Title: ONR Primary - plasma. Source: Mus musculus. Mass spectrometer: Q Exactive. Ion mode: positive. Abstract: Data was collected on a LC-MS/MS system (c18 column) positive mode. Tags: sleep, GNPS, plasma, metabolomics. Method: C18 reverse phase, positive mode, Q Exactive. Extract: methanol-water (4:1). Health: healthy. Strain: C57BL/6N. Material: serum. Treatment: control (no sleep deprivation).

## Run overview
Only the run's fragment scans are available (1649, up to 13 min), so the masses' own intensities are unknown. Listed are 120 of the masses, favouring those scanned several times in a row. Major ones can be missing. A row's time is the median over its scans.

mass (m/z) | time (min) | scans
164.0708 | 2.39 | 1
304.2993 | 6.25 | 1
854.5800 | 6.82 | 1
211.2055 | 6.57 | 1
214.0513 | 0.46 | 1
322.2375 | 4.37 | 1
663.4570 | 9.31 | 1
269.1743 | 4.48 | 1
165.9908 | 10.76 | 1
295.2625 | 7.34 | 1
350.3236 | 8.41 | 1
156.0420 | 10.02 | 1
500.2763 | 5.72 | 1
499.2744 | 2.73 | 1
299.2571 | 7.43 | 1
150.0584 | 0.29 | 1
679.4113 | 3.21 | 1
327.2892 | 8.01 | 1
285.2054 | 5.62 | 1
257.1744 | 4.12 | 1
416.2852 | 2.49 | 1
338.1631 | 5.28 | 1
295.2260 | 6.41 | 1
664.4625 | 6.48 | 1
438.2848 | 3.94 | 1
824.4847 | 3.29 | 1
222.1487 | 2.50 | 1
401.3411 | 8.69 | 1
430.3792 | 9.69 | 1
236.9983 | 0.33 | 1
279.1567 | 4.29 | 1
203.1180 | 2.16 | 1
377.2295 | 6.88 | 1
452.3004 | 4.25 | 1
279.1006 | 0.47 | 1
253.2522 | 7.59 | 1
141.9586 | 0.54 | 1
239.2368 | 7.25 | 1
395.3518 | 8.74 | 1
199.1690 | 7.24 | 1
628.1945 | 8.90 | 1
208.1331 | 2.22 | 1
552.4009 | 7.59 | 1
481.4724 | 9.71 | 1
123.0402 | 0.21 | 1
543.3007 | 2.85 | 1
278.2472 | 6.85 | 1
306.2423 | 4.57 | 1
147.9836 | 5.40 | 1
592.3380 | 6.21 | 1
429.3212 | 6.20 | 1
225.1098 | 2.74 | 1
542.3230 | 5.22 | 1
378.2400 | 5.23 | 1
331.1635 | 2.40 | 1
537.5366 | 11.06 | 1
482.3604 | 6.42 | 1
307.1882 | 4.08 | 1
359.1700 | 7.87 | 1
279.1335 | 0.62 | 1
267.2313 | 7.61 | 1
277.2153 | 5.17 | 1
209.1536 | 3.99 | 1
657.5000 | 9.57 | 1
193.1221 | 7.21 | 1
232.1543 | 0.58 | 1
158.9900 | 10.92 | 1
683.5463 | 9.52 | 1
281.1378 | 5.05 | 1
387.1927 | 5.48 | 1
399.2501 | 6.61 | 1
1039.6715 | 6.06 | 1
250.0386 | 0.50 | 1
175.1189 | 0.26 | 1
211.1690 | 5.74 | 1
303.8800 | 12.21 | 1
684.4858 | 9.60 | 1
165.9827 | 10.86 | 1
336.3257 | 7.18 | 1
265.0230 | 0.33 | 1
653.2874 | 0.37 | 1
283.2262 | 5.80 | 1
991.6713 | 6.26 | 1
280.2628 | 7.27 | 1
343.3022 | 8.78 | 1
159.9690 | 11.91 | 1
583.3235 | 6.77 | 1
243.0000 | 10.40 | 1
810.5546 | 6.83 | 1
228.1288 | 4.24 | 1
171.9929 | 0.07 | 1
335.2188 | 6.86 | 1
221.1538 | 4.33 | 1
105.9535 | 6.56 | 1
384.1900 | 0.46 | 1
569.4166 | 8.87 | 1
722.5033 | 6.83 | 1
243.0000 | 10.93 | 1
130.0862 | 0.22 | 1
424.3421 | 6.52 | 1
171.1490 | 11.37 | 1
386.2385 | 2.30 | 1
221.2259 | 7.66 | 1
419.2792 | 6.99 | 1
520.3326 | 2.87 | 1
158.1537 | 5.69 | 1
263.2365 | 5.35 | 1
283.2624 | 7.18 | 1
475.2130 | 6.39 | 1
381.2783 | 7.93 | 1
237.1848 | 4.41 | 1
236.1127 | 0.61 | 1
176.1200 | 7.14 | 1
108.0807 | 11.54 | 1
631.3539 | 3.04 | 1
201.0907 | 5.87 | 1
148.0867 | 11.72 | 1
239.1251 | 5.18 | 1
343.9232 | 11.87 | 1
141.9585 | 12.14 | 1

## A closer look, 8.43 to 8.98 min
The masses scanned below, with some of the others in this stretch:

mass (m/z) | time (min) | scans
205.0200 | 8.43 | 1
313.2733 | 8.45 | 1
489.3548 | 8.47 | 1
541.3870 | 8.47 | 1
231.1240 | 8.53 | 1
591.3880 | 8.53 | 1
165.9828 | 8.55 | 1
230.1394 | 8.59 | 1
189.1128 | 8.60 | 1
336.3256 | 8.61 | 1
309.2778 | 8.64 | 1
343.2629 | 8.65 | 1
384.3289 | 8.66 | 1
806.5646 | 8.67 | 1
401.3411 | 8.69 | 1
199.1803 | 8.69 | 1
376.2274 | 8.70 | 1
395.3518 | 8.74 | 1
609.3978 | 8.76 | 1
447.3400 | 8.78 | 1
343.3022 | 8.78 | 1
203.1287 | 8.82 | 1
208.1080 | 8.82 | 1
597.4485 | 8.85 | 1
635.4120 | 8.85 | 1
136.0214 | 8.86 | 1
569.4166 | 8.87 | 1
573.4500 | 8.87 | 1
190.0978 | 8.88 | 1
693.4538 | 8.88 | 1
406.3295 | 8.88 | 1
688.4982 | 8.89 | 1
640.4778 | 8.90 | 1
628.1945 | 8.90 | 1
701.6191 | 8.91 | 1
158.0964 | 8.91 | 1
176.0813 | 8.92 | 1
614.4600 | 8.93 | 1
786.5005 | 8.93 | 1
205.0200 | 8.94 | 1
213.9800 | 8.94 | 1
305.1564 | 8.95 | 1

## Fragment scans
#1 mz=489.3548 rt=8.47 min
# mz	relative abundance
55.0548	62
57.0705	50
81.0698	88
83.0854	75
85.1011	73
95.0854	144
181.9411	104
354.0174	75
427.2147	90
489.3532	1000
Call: Tentative composition C28H50NaO5+. This ion alone may not settle the call.
Peaks: 55.0548 C4H7+; 57.0705 C4H9+; 81.0698 C6H9+; 83.0854 C6H11+; 85.1011 C6H13+; 95.0854 C7H11+; 489.3532 precursor

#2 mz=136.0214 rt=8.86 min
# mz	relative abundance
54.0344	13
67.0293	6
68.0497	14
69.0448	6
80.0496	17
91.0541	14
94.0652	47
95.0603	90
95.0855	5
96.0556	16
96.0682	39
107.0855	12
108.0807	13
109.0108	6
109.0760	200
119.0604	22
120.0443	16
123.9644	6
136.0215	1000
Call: Tentative composition C7H6NS+. This spectrum alone may not be enough to confirm it.

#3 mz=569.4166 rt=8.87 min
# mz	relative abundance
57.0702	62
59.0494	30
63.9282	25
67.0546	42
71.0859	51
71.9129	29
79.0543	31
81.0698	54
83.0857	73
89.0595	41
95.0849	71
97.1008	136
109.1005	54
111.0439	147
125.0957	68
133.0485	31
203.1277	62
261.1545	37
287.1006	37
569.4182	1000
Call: Tentative composition C34H58NaO5+. This ion alone may not settle the call.
Peaks: 57.0702 C4H9+; 59.0494 C3H7O+; 67.0546 C5H7+; 71.0859 C5H11+; 79.0543 C6H7+; 81.0698 C6H9+; 83.0857 C6H11+; 95.0849 C7H11+; 97.1008 C7H13+; 109.1005 C8H13+; 111.0439 C6H7O2+; 125.0957 C8H13O+; 203.1277 C10H19O4+; 569.4182 precursor

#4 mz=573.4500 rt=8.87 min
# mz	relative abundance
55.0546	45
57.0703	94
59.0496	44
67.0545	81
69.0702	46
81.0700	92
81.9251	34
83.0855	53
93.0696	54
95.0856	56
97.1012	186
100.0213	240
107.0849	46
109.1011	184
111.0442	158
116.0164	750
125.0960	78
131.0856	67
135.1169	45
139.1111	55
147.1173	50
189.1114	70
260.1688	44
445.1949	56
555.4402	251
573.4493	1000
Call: Mass differences fit H2O to 555.4402. Small ions: 147.1173 C11H15+, 135.1169 C10H15+, 131.0856 C10H11+, 125.0960 C8H13O+, 111.0442 C6H7O2+, 109.1011 C8H13+, 107.0849 C8H11+, 97.1012 C7H13+, 95.0856 C7H11+, 93.0696 C7H9+, 83.0855 C6H11+, 81.0700 C6H9+, 69.0702 C5H9+, 67.0545 C5H7+, 59.0496 C3H7O+, 57.0703 C4H9+, 55.0546 C4H7+. No confident formula. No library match.

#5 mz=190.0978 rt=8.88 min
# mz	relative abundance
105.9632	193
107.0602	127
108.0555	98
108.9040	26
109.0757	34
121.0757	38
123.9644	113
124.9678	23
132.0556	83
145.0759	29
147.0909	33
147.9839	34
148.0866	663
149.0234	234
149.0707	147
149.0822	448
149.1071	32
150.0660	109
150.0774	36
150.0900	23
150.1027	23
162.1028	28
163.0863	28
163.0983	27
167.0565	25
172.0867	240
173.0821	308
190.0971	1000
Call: Likely formula C10H11N3O ([M+H]+, ion C10H12N3O+).
Peaks: 107.0602 C6H7N2+ loss of C4H5NO; 108.0555 C5H6N3+ loss of C5H6O; 109.0757 C6H9N2+ loss of C4H3NO; 121.0757 C7H9N2+ loss of C3H3NO; 132.0556 C7H6N3+ loss of C3H6O; 145.0759 C9H9N2+ loss of CH3NO; 147.0909 C9H11N2+ loss of HNCO; 148.0866 C8H10N3+ loss of C2H2O; 149.0707 C8H9N2O+ loss of C2H3N; 150.0660 C7H8N3O+ loss of C3H4; 162.1028 C9H12N3+ loss of CO; 163.0863 C9H11N2O+ loss of HCN; 172.0867 C10H10N3+ loss of H2O; 190.0971 precursor
Structure candidates for C10H11N3O [M+H]+, most likely first: 0.10 Cc1cc(C)n2c(=O)cc(C)nc2n1 (in silico); 0.90 not listed

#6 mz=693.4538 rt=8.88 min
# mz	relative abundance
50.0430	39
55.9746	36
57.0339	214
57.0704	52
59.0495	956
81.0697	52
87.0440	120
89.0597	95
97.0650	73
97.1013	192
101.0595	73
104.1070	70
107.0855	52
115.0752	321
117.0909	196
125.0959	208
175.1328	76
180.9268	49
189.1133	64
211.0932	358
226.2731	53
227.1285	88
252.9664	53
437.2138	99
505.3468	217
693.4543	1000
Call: Tentative composition C37H66NaO10+.
Peaks: 57.0339 C3H5O+; 57.0704 C4H9+; 59.0495 C3H7O+; 81.0697 C6H9+; 87.0440 C4H7O2+; 97.0650 C6H9O+; 97.1013 C7H13+; 101.0595 C5H9O2+; 107.0855 C8H11+; 115.0752 C6H11O2+; 117.0909 C6H13O2+; 125.0959 C8H13O+; 175.1328 C9H19O3+; 211.0932 C9H16NaO4+; 227.1285 C12H19O4+; 437.2138 C21H34NaO8+; 693.4543 precursor

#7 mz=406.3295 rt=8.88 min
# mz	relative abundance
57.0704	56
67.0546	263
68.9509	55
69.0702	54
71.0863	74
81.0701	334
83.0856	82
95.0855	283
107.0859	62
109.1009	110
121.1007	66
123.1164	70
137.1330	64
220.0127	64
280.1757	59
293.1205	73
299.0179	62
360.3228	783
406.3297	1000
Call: Small ions: 137.1330 C10H17+, 123.1164 C9H15+, 121.1007 C9H13+, 109.1009 C8H13+, 107.0859 C8H11+, 95.0855 C7H11+, 83.0856 C6H11+, 81.0701 C6H9+, 69.0702 C5H9+, 67.0546 C5H7+, 57.0704 C4H9+. No confident formula. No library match.

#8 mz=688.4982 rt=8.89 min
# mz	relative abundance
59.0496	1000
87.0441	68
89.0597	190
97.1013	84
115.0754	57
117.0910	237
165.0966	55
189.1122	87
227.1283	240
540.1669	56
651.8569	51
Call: Tentative composition C37H70NO10+.
Peaks: 59.0496 C3H7O+; 87.0441 C4H7O2+; 97.1013 C7H13+; 115.0754 C6H11O2+; 117.0910 C6H13O2+; 189.1122 C9H17O4+; 227.1283 C12H19O4+

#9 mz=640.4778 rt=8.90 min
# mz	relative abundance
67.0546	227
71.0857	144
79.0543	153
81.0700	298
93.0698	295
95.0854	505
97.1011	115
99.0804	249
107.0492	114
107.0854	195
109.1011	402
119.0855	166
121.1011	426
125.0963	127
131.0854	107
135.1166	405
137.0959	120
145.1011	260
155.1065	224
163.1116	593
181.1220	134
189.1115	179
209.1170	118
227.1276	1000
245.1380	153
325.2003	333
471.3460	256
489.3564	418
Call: Tentative composition C36H66NO8+.
Peaks: 67.0546 C5H7+; 71.0857 C5H11+; 79.0543 C6H7+; 81.0700 C6H9+; 93.0698 C7H9+; 95.0854 C7H11+; 97.1011 C7H13+; 99.0804 C6H11O+; 107.0492 C7H7O+; 107.0854 C8H11+; 109.1011 C8H13+; 119.0855 C9H11+; 121.1011 C9H13+; 125.0963 C8H13O+; 131.0854 C10H11+; 135.1166 C10H15+; 137.0959 C9H13O+; 145.1011 C11H13+; 155.1065 C9H15O2+; 163.1116 C11H15O+; 181.1220 C11H17O2+; 189.1115 C9H17O4+; 209.1170 C12H17O3+; 227.1276 C12H19O4+; 245.1380 C12H21O5+; 325.2003 C18H29O5+

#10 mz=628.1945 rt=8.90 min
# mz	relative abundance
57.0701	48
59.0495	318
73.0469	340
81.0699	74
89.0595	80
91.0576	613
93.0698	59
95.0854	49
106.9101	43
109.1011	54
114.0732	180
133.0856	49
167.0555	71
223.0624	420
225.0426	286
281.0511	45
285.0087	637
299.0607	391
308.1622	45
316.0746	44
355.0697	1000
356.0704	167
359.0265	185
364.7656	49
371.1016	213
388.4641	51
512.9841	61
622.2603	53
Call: Likely siloxane background ion.

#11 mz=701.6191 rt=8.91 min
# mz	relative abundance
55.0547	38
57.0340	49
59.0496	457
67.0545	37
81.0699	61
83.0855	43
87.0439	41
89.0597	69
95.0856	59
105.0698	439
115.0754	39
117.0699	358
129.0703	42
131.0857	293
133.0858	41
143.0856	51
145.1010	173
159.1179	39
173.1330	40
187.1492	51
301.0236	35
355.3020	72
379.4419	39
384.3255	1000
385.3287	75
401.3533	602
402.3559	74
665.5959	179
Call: Tentative composition C44H81N2O4+.
Peaks: 57.0340 C3H5O+; 59.0496 C3H7O+; 81.0699 C6H9+; 83.0855 C6H11+; 87.0439 C4H7O2+; 95.0856 C7H11+; 105.0698 C8H9+; 117.0699 C9H9+; 129.0703 C10H9+; 131.0857 C10H11+; 143.0856 C11H11+; 145.1010 C11H13+; 173.1330 C13H17+; 384.3255 C26H42NO+; 401.3533 C26H45N2O+; 665.5959 C44H77N2O2+ loss of 2 H2O
Structure candidates for C44H80N2O4 [M+H]+, most likely first: 0.32 CCCCCCC(O)CCCCCCCCCCC(=O)NCc1cccc(CNC(=O)CCCCCCCCCCC(O)CCCCCC)c1; 0.08 CCCCCCC(O)CCCCCCCCCCC(=O)NCc1ccc(CNC(=O)CCCCCCCCCCC(O)CCCCCC)cc1; 0.03 CCC(O)CCCCCCCCCCCCCCC(=O)NCc1cccc(CNC(=O)CCCCCCCCCCCCCCC(O)CC)c1; 0.03 CCCC(O)CCCCCCCCCCCCCC(=O)NCc1cccc(CNC(=O)CCCCCCCCCCCCCC(O)CCC)c1; 0.54 not listed

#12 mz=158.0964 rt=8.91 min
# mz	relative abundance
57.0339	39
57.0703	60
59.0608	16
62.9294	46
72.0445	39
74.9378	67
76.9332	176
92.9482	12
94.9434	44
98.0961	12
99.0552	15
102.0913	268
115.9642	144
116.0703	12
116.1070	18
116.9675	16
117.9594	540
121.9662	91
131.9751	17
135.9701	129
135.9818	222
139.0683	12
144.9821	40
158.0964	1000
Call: Likely inorganic or metal-containing ion.

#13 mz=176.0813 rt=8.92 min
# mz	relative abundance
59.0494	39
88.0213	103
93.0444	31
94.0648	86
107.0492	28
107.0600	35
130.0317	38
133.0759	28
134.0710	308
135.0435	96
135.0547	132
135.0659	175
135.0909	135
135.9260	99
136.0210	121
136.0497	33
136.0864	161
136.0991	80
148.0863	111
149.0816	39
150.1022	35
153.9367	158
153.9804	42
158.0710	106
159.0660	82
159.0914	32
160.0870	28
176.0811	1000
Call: Ion formula C9H10N3O+; adduct and structure open.

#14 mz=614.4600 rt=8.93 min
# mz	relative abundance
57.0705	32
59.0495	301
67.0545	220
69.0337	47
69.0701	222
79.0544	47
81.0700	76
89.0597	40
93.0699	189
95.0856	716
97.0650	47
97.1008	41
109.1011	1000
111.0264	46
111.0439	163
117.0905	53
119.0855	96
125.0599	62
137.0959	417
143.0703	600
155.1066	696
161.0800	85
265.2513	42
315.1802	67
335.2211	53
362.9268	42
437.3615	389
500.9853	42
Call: Likely formula C34H60O8 ([M+NH4]+, ion C34H64NO8+).
Peaks: 59.0495 C3H7O+; 67.0545 C5H7+; 69.0337 C4H5O+; 69.0701 C5H9+; 79.0544 C6H7+; 81.0700 C6H9+; 93.0699 C7H9+; 95.0856 C7H11+; 97.0650 C6H9O+; 97.1008 C7H13+; 109.1011 C8H13+; 111.0439 C6H7O2+; 117.0905 C6H13O2+; 119.0855 C9H11+; 125.0599 C7H9O2+; 137.0959 C9H13O+; 143.0703 C7H11O3+; 155.1066 C9H15O2+; 161.0800 C7H13O4+; 265.2513 C18H33O+; 315.1802 C16H27O6+; 335.2211 C20H31O4+; 437.3615 C27H49O4+

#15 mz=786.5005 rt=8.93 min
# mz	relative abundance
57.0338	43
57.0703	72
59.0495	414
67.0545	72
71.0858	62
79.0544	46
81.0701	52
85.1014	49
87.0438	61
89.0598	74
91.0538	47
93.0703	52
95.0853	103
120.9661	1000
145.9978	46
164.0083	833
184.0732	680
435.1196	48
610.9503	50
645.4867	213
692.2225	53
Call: Tentative composition C43H74NNaO8P+.
Peaks: 57.0338 C3H5O+; 57.0703 C4H9+; 59.0495 C3H7O+; 67.0545 C5H7+; 71.0858 C5H11+; 79.0544 C6H7+; 81.0701 C6H9+; 85.1014 C6H13+; 87.0438 C4H7O2+; 91.0538 C7H7+; 93.0703 C7H9+; 95.0853 C7H11+; 145.9978 C2H6NNaO3P+; 164.0083 C2H8NNaO4P+; 435.1196 C19H25NaO8P+

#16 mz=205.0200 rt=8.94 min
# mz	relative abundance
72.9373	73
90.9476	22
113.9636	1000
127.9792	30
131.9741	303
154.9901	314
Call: Likely inorganic or metal-containing ion.

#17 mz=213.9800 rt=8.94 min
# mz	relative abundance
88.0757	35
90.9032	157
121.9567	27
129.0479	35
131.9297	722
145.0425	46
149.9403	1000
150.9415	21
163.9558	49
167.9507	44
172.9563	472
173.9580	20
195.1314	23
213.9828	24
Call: Likely inorganic or metal-containing ion.

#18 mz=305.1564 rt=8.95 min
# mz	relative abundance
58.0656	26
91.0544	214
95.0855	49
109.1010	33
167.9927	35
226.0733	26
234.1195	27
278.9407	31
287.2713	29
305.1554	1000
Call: Small ions: 109.1010 C8H13+, 95.0855 C7H11+, 91.0544 C7H7+, 58.0656 C3H8N+. No confident formula. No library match.

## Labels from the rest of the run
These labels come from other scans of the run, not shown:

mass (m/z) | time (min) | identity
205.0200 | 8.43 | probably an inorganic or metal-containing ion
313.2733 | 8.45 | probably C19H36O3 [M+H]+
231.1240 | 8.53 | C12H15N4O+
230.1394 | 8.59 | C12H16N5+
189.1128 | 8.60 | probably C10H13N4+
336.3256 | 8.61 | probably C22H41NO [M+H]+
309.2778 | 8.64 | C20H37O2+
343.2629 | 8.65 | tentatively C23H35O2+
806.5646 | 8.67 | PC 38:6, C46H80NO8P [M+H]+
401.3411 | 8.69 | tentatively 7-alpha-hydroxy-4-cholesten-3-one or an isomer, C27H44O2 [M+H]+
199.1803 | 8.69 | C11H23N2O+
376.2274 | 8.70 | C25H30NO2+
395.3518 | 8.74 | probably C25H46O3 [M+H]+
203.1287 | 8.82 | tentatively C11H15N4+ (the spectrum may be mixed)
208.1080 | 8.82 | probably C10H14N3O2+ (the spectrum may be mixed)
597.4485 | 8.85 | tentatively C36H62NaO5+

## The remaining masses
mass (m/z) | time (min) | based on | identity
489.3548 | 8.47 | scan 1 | tentatively C28H50NaO5+
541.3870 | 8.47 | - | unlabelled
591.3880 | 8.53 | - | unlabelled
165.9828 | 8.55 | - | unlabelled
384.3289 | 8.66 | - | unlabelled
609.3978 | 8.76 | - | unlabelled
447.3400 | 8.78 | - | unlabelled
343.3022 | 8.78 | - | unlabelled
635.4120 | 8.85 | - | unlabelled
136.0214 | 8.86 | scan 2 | tentatively C7H6NS+
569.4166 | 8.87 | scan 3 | tentatively C34H58NaO5+
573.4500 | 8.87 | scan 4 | unlabelled
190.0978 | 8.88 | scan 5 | probably C10H11N3O [M+H]+
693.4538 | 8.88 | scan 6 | tentatively C37H66NaO10+
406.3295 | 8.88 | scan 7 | unlabelled
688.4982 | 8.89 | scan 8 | tentatively C37H70NO10+
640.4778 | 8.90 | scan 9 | tentatively C36H66NO8+
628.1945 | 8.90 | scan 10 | probably a siloxane background ion
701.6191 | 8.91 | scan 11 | tentatively C44H81N2O4+
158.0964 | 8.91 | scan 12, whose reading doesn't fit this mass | unlabelled
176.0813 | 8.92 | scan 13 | probably C9H10N3O+
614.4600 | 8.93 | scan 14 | probably C34H60O8 [M+NH4]+
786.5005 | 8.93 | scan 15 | tentatively C43H74NNaO8P+
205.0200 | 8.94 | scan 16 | probably an inorganic or metal-containing ion
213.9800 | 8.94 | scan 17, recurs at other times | probably an inorganic or metal-containing ion (perhaps background, or a peak's tail)
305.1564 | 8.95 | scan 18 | unlabelled